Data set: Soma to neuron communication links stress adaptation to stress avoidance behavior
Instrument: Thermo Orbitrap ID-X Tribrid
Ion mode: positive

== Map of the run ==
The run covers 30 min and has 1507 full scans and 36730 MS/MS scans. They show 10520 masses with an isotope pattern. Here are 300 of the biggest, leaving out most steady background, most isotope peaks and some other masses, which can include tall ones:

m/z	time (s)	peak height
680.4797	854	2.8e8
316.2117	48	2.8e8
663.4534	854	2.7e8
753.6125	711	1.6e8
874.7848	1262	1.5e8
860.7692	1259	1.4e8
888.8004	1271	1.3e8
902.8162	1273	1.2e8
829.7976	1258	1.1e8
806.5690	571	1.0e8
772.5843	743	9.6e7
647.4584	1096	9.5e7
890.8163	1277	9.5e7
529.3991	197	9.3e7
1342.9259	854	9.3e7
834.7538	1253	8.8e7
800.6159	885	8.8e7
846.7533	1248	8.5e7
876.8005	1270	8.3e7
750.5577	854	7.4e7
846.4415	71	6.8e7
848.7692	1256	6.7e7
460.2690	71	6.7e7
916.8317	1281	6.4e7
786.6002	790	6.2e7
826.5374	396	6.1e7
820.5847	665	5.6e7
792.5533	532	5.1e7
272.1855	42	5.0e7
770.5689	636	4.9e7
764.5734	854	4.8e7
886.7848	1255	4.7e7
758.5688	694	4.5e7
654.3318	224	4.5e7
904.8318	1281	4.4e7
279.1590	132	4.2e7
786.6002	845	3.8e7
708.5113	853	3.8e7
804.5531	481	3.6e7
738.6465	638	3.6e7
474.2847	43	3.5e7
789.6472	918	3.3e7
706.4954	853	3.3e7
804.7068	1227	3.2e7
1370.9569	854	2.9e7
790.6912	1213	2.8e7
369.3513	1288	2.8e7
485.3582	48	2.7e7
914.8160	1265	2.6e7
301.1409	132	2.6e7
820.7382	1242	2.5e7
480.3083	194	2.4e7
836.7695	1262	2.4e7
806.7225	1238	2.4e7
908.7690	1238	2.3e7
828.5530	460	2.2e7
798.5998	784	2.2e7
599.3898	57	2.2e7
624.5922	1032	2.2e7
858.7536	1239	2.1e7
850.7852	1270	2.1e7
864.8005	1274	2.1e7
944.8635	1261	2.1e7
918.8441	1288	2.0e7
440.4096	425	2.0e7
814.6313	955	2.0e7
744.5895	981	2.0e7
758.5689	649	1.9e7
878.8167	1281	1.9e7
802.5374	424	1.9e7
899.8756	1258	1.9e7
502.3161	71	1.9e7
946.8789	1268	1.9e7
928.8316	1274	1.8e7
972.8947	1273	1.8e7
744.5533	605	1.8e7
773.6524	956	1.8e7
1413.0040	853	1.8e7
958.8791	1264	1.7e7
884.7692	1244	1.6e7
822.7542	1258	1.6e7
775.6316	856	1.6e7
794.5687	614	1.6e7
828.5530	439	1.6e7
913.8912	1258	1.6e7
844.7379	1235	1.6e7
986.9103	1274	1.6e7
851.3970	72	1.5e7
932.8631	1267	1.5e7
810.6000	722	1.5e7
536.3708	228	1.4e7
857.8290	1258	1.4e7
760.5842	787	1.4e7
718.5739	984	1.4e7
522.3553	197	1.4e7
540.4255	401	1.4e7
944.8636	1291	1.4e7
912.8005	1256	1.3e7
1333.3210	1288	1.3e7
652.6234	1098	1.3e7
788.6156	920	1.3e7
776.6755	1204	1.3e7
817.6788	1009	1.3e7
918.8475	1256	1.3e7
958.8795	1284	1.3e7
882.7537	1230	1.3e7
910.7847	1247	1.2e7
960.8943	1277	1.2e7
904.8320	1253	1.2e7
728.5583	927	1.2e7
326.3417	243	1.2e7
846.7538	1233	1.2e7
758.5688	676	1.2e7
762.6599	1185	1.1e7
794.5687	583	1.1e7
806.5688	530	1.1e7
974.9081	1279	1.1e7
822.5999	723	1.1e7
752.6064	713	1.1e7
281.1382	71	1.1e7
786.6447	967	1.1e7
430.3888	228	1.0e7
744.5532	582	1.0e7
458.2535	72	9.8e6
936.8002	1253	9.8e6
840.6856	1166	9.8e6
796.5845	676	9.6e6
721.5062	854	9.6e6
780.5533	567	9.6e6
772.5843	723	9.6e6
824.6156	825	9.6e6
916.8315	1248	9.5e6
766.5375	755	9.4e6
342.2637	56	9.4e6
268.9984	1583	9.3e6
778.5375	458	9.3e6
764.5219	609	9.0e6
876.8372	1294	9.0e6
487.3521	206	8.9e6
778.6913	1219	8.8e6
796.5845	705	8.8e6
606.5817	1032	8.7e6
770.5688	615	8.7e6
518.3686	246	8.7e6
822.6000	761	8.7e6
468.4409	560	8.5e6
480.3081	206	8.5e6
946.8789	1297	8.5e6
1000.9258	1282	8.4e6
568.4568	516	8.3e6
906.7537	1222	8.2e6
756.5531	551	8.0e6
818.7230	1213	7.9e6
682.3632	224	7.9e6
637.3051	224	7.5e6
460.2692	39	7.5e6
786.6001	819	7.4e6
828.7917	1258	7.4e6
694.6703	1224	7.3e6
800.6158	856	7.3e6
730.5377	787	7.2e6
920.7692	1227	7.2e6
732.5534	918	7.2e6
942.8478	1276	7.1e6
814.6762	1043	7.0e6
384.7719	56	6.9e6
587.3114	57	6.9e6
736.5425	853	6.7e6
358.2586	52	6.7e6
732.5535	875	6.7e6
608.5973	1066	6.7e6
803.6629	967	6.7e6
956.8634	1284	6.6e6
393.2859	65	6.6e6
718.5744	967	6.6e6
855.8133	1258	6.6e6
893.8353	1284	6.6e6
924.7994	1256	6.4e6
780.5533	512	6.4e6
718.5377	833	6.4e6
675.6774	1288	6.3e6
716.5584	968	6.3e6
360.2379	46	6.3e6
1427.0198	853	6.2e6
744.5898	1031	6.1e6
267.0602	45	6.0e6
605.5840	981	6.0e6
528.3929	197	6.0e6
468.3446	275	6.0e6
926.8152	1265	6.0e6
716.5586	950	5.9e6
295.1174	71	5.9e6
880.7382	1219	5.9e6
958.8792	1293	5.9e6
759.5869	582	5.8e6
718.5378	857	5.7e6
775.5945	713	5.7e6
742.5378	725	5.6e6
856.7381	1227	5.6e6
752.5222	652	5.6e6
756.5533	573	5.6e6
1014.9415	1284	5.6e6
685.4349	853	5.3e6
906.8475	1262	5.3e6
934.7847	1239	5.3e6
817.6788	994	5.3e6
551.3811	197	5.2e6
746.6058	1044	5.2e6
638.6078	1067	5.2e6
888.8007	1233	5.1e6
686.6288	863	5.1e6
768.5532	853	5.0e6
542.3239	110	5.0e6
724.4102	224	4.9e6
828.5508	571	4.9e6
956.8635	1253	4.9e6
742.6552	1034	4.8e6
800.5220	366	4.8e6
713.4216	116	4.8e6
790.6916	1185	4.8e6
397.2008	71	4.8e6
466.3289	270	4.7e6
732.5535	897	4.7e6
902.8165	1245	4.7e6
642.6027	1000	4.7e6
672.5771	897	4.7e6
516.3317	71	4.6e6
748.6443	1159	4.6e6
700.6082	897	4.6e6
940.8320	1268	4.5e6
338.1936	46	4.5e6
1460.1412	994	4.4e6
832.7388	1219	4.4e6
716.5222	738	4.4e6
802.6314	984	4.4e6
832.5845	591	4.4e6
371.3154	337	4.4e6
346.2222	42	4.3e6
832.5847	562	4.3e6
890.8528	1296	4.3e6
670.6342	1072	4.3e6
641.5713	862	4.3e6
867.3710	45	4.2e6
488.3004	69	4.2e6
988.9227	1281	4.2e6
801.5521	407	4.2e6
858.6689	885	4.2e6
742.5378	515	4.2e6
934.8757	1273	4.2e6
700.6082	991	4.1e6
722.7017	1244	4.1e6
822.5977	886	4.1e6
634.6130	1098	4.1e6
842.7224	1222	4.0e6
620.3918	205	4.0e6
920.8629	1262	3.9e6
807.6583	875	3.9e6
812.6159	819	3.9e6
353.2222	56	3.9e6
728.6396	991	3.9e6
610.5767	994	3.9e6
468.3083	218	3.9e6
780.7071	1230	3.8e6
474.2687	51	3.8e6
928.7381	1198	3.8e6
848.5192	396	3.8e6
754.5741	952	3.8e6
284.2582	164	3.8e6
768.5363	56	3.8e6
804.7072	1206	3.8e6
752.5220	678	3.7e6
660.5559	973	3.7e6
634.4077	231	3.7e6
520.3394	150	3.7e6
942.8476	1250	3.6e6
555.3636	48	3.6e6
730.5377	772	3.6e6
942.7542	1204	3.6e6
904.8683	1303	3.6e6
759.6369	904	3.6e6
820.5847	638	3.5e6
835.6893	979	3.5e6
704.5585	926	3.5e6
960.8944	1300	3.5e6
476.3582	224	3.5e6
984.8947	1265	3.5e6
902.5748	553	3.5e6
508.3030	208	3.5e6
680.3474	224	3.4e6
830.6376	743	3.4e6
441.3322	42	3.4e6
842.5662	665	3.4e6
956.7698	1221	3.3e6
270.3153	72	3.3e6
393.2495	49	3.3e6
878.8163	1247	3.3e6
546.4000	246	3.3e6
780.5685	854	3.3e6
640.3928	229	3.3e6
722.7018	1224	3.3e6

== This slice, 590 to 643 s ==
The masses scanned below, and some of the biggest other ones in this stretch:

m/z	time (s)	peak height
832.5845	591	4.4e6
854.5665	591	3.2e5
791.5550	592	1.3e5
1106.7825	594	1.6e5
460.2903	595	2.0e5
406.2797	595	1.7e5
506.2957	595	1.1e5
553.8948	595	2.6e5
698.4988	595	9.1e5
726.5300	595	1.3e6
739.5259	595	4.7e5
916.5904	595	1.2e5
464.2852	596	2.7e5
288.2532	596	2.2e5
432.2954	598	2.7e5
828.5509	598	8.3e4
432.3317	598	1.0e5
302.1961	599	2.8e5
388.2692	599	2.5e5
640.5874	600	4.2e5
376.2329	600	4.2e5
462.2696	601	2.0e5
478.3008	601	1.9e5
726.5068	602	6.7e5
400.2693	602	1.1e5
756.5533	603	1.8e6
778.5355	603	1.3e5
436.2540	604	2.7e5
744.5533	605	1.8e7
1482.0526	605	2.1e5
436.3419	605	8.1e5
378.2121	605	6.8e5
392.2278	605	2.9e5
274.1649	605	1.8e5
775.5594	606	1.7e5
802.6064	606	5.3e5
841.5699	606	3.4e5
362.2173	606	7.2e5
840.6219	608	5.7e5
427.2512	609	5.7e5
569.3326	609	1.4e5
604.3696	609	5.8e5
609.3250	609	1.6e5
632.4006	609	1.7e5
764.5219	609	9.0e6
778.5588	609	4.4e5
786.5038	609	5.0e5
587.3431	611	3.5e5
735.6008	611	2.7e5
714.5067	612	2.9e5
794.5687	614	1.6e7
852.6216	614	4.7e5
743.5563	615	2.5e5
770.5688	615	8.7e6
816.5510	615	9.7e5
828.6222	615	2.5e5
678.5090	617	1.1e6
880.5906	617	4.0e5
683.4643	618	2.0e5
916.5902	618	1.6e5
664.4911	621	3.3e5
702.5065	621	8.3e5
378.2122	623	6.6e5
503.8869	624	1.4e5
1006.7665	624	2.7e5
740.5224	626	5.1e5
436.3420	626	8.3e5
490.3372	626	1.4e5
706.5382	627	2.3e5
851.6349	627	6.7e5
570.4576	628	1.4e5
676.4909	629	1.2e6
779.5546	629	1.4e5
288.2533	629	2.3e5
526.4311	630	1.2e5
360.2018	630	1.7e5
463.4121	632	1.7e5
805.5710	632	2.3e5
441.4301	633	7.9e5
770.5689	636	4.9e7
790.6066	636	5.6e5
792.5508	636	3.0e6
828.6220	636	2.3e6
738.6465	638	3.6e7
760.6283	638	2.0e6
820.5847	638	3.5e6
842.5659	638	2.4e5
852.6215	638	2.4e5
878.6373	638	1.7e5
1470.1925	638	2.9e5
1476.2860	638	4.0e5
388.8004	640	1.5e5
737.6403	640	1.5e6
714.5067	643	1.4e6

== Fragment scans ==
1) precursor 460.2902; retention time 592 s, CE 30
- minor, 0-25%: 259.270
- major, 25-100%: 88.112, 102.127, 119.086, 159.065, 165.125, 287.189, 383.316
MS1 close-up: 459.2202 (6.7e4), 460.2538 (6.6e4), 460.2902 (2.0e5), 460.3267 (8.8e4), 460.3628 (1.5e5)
Fragments with one fitting formula: 102.127 C6H16N+, 88.112 C5H14N+. The spectrum may be mixed.

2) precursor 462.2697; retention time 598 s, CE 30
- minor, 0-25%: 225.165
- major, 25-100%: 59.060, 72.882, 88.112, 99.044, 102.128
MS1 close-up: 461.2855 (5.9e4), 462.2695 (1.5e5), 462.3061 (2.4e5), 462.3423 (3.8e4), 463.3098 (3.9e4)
Fragments with one fitting formula: 102.128 C6H16N+, 99.044 C5H7O2+, 88.112 C5H14N+, 59.060 C2H7N2+. The spectrum may be mixed.

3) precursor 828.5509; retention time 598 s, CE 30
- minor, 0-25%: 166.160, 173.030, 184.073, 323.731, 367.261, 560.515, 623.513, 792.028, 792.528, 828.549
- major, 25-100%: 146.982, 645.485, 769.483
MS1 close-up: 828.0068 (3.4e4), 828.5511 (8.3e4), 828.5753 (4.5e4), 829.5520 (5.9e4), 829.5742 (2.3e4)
Ion formula probably C48H79NO8P+. A better scan would help confirm this. The spectrum may be mixed.

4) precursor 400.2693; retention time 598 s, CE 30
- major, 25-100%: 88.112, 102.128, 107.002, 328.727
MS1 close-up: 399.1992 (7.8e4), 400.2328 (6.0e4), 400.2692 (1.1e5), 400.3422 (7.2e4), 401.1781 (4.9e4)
Ion formula probably C21H38NO6+. A better scan would help confirm this. (p = 0.79) The spectrum may be mixed.

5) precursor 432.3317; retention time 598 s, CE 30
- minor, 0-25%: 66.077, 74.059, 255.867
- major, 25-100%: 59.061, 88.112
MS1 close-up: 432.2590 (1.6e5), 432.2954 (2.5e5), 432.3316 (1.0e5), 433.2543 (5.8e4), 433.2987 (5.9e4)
Fragments with one fitting formula: 88.112 C5H14N+, 59.061 C2H7N2+. The spectrum may be mixed.

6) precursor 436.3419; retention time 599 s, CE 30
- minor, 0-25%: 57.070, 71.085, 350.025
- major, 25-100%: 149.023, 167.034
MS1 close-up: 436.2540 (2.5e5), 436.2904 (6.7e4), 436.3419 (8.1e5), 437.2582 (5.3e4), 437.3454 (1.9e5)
Ion C26H46NO4+, likely [M+NH4]+ of C26H42O4; structure open. (p = 0.93). Likely class: Benzene and substituted derivatives.
Structure candidates for C26H42O4 [M+NH4]+, most likely first:
  Dinonyl phthalate, CCCCCCCCCOC(=O)c1ccccc1C(=O)OCCCCCCCCC 0.11
  Octyl decyl phthalate, CCCCCCCCCCOC(=O)c1ccccc1C(=O)OCCCCCCCC 0.05
  1-O-heptyl 2-O-undecyl benzene-1,2-dicarboxylate, CCCCCCCCCCCOC(=O)c1ccccc1C(=O)OCCCCCCC 0.04
  bis(2-ethylheptyl) benzene-1,2-dicarboxylate, CCCCCC(CC)COC(=O)c1ccccc1C(=O)OCC(CC)CCCCC 0.03
  not listed 0.77

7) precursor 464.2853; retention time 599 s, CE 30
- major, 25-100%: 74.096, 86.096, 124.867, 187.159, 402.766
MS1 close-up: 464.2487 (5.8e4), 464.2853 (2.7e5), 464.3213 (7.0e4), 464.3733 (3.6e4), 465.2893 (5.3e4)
Ion formula probably C22H42NO9+. This ion alone may not settle the call. Some main peaks are unassigned, so the spectrum may be mixed.

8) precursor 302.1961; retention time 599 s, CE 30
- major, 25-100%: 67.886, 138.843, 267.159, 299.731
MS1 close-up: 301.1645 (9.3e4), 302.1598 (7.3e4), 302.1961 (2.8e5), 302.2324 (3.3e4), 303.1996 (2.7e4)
Precursor loses H2O + NH3 to 267.159. Ion formula probably C15H28NO5+. Some main peaks are unassigned, so the spectrum may be mixed.

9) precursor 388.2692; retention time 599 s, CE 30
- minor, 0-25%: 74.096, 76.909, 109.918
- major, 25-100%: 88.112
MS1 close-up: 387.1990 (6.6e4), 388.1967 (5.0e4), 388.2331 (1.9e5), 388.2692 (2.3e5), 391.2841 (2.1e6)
Ion formula probably C20H38NO6+. (p = 0.66) The spectrum may be mixed.

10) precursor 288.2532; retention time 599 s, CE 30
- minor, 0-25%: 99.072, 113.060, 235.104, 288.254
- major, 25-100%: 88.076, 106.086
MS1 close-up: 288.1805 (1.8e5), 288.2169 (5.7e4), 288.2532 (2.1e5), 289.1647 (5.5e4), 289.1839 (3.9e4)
[M+H]+ of C16H33NO3; a weak lead is Lauryl diethanolamide, CCCCCCCCCCCC(=O)N(CCO)CCO or something close to it. (p = 0.63) The spectrum may be mixed.
Structure candidates for C16H33NO3 [M+H]+, most likely first:
  Lauryl diethanolamide, CCCCCCCCCCCC(=O)N(CCO)CCO 0.32
  not listed 0.68

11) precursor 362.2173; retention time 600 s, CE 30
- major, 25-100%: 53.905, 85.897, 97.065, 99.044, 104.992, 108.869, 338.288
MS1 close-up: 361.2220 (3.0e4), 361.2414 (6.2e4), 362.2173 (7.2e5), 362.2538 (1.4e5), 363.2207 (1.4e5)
Ion formula probably C17H32NO7+. A better scan would help confirm this. Some main peaks are unassigned, so the spectrum may be mixed.

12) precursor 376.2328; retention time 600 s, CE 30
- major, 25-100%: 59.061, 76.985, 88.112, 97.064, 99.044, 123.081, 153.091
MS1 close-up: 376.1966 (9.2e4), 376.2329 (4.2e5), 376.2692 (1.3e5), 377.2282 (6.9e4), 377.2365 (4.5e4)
Ion formula probably C18H34NO7+. (p = 0.67)

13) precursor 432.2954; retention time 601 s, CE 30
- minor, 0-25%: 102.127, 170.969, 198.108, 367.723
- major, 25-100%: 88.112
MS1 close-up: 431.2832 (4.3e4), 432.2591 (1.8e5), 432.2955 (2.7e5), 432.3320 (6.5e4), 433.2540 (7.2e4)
Fragments with one fitting formula: 102.127 C6H16N+, 88.112 C5H14N+. Tentative formulas, best first: C22H42NO7+ 0.32. The spectrum may be mixed.

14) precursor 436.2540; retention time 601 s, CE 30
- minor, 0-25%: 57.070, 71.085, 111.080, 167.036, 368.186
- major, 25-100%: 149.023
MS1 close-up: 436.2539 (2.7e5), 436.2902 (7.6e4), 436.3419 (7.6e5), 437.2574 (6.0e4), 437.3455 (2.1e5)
Fragments with one fitting formula: 71.085 C5H11+, 57.070 C4H9+. The spectrum may be mixed.

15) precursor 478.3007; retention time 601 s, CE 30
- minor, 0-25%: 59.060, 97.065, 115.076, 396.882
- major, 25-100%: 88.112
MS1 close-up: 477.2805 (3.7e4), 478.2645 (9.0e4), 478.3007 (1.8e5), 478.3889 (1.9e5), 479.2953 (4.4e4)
Fragments with one fitting formula: 97.065 C6H9O+, 88.112 C5H14N+, 59.060 C2H7N2+. The spectrum may be mixed.

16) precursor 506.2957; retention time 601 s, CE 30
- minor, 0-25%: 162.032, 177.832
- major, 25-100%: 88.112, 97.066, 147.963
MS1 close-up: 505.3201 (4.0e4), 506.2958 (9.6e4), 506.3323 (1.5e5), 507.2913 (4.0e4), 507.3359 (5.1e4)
Fragments with one fitting formula: 88.112 C5H14N+. The spectrum may be mixed.

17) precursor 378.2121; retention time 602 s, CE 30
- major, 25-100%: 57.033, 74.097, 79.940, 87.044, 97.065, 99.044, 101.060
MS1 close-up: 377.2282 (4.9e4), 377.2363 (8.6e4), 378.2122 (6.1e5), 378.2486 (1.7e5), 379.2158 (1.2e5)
Ion formula probably C17H32NO8+. A better scan would help confirm this. (p = 0.89)

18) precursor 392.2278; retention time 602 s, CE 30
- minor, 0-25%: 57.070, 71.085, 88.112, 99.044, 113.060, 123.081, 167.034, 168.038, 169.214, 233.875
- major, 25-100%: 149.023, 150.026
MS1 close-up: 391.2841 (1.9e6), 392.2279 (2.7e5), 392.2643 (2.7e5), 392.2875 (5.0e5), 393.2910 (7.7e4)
Ion formula probably C18H34NO8+. This ion alone may not settle the call. (p = 0.62) The spectrum may be mixed.

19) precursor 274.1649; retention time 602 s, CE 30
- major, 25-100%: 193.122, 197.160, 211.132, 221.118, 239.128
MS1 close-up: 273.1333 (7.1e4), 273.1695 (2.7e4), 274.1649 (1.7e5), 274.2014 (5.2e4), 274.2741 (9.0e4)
Precursor loses H2O + NH3 to 239.128. Ion formula probably C13H24NO5+. (p = 0.83) The spectrum may be mixed.

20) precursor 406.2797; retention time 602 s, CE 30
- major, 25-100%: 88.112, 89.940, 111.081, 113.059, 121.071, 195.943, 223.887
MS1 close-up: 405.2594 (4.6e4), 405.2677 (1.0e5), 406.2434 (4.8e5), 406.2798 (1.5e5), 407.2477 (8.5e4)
Ion formula probably C20H40NO7+. The spectrum may be mixed.

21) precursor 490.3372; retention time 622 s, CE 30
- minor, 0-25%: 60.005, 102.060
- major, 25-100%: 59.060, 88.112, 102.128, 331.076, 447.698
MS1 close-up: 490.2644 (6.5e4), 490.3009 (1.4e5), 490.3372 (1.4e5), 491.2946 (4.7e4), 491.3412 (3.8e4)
Fragments with one fitting formula: 102.128 C6H16N+, 88.112 C5H14N+, 59.060 C2H7N2+. The spectrum may be mixed.

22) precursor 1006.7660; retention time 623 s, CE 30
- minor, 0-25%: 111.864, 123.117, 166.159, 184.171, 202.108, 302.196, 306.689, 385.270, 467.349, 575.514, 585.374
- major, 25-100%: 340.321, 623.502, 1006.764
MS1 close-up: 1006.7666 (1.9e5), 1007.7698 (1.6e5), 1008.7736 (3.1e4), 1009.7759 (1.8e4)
Fragments with one fitting formula: 166.159 C11H20N+, 123.117 C9H15+.

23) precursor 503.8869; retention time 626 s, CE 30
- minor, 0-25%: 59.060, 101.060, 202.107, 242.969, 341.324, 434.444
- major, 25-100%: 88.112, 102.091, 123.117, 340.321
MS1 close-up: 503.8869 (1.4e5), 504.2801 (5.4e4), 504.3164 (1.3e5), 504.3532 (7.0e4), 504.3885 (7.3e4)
Fragments with one fitting formula: 123.117 C9H15+, 102.091 C5H12NO+, 101.060 C5H9O2+, 88.112 C5H14N+, 59.060 C2H7N2+. The spectrum may be mixed.

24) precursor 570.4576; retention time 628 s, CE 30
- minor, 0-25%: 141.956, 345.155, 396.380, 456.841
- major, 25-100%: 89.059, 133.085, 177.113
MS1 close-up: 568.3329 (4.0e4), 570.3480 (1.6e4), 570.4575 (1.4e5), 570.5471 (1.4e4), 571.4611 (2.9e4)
Ion C29H64NO9+, likely [M+NH4]+ of C29H60O9; structure open. (p = 0.91). Likely class: Organooxygen compounds.
Structure candidates for C29H60O9 [M+NH4]+, most likely first:
  CCCCCCCCCCCC(C)OCCOCCOCCOCCOCCOCCOCCOCCO 0.26
  CCCCCCCCCCCCCOCCOCCOCCOCCOCCOCCOCCOCCO 0.14
  CCCCCCCCCCC(CC)OCCOCCOCCOCCOCCOCCOCCOCCO (in silico) 0.04
  CCCCCCC(CCCCCC)OCCOCCOCCOCCOCCOCCOCCOCCO (in silico) 0.03
  not listed 0.53

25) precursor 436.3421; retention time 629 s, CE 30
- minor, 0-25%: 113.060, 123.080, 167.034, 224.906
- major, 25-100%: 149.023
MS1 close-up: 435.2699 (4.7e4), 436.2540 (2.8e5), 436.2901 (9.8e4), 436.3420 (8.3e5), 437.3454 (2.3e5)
Ion formula C26H46NO4+; adduct and structure open. (p = 0.98). Likely class: Benzene and substituted derivatives.
Structure candidates for C26H42O4 [M+NH4]+, most likely first:
  Dinonyl phthalate, CCCCCCCCCOC(=O)c1ccccc1C(=O)OCCCCCCCCC 0.09
  2-octadecoxycarbonylbenzoic acid, CCCCCCCCCCCCCCCCCCOC(=O)c1ccccc1C(=O)O 0.04
  not listed 0.87

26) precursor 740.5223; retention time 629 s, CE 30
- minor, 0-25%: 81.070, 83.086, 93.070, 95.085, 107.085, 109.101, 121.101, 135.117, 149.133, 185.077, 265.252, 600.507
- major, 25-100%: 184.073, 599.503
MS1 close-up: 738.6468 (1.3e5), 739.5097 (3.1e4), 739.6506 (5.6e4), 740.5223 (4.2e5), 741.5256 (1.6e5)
Ion formula C41H75NO8P+; adduct and structure open. (p = 1.00) Likely class: Glycerophospholipids.

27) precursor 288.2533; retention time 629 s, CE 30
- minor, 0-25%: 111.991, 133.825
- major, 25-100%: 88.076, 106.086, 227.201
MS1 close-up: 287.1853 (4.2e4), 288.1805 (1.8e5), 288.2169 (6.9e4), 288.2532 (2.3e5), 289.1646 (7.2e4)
Lauryl diethanolamide, CCCCCCCCCCCC(=O)N(CCO)CCO or a close isomer (C16H33NO3, [M+H]+). (p = 0.98). Likely class: Fatty Acyls.
Structure candidates for C16H33NO3 [M+H]+, most likely first:
  Lauryl diethanolamide, CCCCCCCCCCCC(=O)N(CCO)CCO 0.16
  not listed 0.84

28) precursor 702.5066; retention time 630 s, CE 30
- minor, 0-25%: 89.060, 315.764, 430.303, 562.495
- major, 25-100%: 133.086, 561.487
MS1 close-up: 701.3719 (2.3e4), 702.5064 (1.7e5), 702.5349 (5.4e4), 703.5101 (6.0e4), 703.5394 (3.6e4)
Level 3: PE 33:2 | C38H72NO8P | [M+H]+.

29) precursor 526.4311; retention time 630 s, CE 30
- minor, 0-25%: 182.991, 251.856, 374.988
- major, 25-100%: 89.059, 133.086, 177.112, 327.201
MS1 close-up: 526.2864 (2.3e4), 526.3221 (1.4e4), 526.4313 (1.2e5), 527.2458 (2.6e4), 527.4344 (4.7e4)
Ion C27H60NO8+, likely [M+NH4]+ of C27H56O8; structure open. (p = 0.96). Likely class: Organooxygen compounds.
Structure candidates for C27H56O8 [M+NH4]+, most likely first:
  CCCCCCCCCCCCCOCCOCCOCCOCCOCCOCCOCCO 0.19
  CCCCCCCCCCCC(C)OCCOCCOCCOCCOCCOCCOCCO (in silico) 0.10
  not listed 0.71

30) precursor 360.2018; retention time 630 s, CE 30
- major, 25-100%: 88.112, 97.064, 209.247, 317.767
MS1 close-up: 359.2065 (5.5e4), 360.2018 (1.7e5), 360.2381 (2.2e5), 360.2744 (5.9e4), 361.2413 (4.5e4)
Ion formula C17H30NO7+; adduct and structure open. This ion alone may not settle the call. (p = 0.92)

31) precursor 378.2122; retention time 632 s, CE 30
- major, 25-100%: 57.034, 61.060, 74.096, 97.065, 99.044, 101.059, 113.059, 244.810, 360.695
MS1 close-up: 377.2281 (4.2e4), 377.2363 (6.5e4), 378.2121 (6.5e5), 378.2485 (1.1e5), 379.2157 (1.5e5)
Ion formula C17H32NO8+; adduct and structure open. (p = 0.98)

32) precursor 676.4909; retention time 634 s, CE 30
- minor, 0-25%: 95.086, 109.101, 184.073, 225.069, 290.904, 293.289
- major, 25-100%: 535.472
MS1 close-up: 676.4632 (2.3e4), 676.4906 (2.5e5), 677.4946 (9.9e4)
Ion formula C36H71NO8P+; adduct and structure open. (p = 1.00) Likely class: Glycerophospholipids.

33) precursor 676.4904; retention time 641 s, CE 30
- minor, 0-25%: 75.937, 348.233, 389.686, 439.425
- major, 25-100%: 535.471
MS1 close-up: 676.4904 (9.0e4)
phosphatidylethanolamine; PE 31:1; C36H70NO8P; [M+H]+. Sum composition; the individual chains are not resolved.

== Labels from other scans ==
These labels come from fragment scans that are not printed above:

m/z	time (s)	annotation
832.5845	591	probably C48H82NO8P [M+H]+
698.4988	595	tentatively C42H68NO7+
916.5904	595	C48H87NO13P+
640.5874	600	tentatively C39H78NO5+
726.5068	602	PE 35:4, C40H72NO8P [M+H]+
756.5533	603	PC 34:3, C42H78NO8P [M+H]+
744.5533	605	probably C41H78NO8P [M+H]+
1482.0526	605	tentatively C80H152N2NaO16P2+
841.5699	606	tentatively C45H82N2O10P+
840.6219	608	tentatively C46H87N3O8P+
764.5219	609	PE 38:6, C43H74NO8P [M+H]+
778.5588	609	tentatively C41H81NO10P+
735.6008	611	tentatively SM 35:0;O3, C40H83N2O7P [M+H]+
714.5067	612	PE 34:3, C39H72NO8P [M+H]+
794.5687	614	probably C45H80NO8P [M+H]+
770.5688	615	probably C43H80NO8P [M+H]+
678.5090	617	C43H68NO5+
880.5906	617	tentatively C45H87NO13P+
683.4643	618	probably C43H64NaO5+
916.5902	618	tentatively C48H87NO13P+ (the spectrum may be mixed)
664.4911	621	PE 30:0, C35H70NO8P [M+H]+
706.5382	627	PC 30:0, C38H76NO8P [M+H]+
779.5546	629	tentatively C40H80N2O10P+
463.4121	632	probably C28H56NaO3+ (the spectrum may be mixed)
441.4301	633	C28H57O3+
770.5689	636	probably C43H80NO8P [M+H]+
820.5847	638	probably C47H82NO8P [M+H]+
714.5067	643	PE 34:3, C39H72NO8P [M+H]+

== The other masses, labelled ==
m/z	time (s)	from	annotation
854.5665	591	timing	probably [M+Na]+ of the molecule that gives 832.5845 (C48H82NO8P)
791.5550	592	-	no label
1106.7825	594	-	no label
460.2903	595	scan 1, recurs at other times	no label (perhaps background, or a peak's tail)
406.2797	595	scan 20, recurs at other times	tentatively C20H40NO7+ (the spectrum may be mixed) (perhaps background, or a peak's tail)
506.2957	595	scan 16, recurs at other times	no label (perhaps background, or a peak's tail)
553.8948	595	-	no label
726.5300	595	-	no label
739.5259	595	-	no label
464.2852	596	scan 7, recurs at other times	tentatively C22H42NO9+ (the spectrum may be mixed) (perhaps background, or a peak's tail)
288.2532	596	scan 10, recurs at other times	tentatively Lauryl diethanolamide or an isomer, C16H33NO3 [M+H]+ (the spectrum may be mixed), usually a lab contaminant (perhaps background, or a peak's tail)
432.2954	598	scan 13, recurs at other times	no label (perhaps background, or a peak's tail)
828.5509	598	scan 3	tentatively C48H79NO8P+ (the spectrum may be mixed)
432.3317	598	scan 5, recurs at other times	no label (perhaps background, or a peak's tail)
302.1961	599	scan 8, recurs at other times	tentatively C15H28NO5+ (the spectrum may be mixed) (perhaps background, or a peak's tail)
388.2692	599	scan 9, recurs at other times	tentatively C20H38NO6+ (the spectrum may be mixed) (perhaps background, or a peak's tail)
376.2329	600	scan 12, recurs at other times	tentatively C18H34NO7+ (perhaps background, or a peak's tail)
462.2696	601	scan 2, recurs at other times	no label (perhaps background, or a peak's tail)
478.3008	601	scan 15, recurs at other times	no label (perhaps background, or a peak's tail)
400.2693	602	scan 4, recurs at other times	tentatively C21H38NO6+ (the spectrum may be mixed) (perhaps background, or a peak's tail)
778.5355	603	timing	probably [M+Na]+ of the molecule that gives 756.5533 (PC 34:3)
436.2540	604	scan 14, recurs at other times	no label (perhaps background, or a peak's tail)
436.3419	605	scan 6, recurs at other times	probably C26H42O4 [M+NH4]+ (perhaps background, or a peak's tail)
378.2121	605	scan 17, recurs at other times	tentatively C17H32NO8+ (perhaps background, or a peak's tail)
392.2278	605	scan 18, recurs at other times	tentatively C18H34NO8+ (the spectrum may be mixed) (perhaps background, or a peak's tail)
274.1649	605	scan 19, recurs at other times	tentatively C13H24NO5+ (the spectrum may be mixed) (perhaps background, or a peak's tail)
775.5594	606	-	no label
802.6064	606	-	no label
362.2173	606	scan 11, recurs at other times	tentatively C17H32NO7+ (the spectrum may be mixed) (perhaps background, or a peak's tail)
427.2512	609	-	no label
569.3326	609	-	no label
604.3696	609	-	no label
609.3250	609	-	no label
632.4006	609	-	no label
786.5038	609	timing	probably [M+Na]+ of the molecule that gives 764.5219 (PE 38:6)
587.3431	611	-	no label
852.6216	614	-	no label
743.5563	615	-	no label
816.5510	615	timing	probably [M+Na]+ of the molecule that gives 794.5687 (C45H80NO8P)
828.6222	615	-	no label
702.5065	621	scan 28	PE 33:2, C38H72NO8P [M+H]+
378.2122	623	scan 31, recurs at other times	C17H32NO8+ (perhaps background, or a peak's tail)
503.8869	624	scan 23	no label
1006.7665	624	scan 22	no label
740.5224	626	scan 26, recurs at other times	C41H75NO8P+ (perhaps background, or a peak's tail)
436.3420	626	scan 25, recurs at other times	C26H46NO4+ (perhaps background, or a peak's tail)
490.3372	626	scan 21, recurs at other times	no label (perhaps background, or a peak's tail)
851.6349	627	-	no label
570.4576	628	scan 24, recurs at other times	probably C29H60O9 [M+NH4]+ (perhaps background, or a peak's tail)
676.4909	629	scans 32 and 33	PE 31:1, C36H70NO8P [M+H]+
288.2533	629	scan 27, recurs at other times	Lauryl diethanolamide or an isomer, C16H33NO3 [M+H]+, usually a lab contaminant (perhaps background, or a peak's tail)
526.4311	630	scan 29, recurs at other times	probably C27H56O8 [M+NH4]+ (perhaps background, or a peak's tail)
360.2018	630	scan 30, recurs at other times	probably C17H30NO7+ (perhaps background, or a peak's tail)
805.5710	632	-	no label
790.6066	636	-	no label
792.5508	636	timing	probably [M+Na]+ of the molecule that gives 770.5689 (C43H80NO8P)
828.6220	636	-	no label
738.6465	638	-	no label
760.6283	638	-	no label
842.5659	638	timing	probably [M+Na]+ of the molecule that gives 820.5847 (C47H82NO8P)
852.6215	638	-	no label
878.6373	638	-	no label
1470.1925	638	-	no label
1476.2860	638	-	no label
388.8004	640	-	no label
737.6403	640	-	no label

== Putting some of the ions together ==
- At 591 s, 2 masses probably come from one molecule, C48H82NO8P: 832.5845 [M+H]+ and 854.5665 [M+Na]+.
- At 603 s, 2 masses probably come from one molecule, PC 34:3 (C42H78NO8P): 756.5533 [M+H]+ and 778.5355 [M+Na]+.
- At 609 s, 2 masses probably come from one molecule, PE 38:6 (C43H74NO8P): 764.5219 [M+H]+ and 786.5038 [M+Na]+.
- At 614 s, 2 masses probably come from one molecule, C45H80NO8P: 794.5687 [M+H]+ and 816.5510 [M+Na]+.
- At 636 s, 2 masses probably come from one molecule, C43H80NO8P: 770.5689 [M+H]+ and 792.5508 [M+Na]+.
- At 638 s, 2 masses probably come from one molecule, C47H82NO8P: 820.5847 [M+H]+ and 842.5659 [M+Na]+.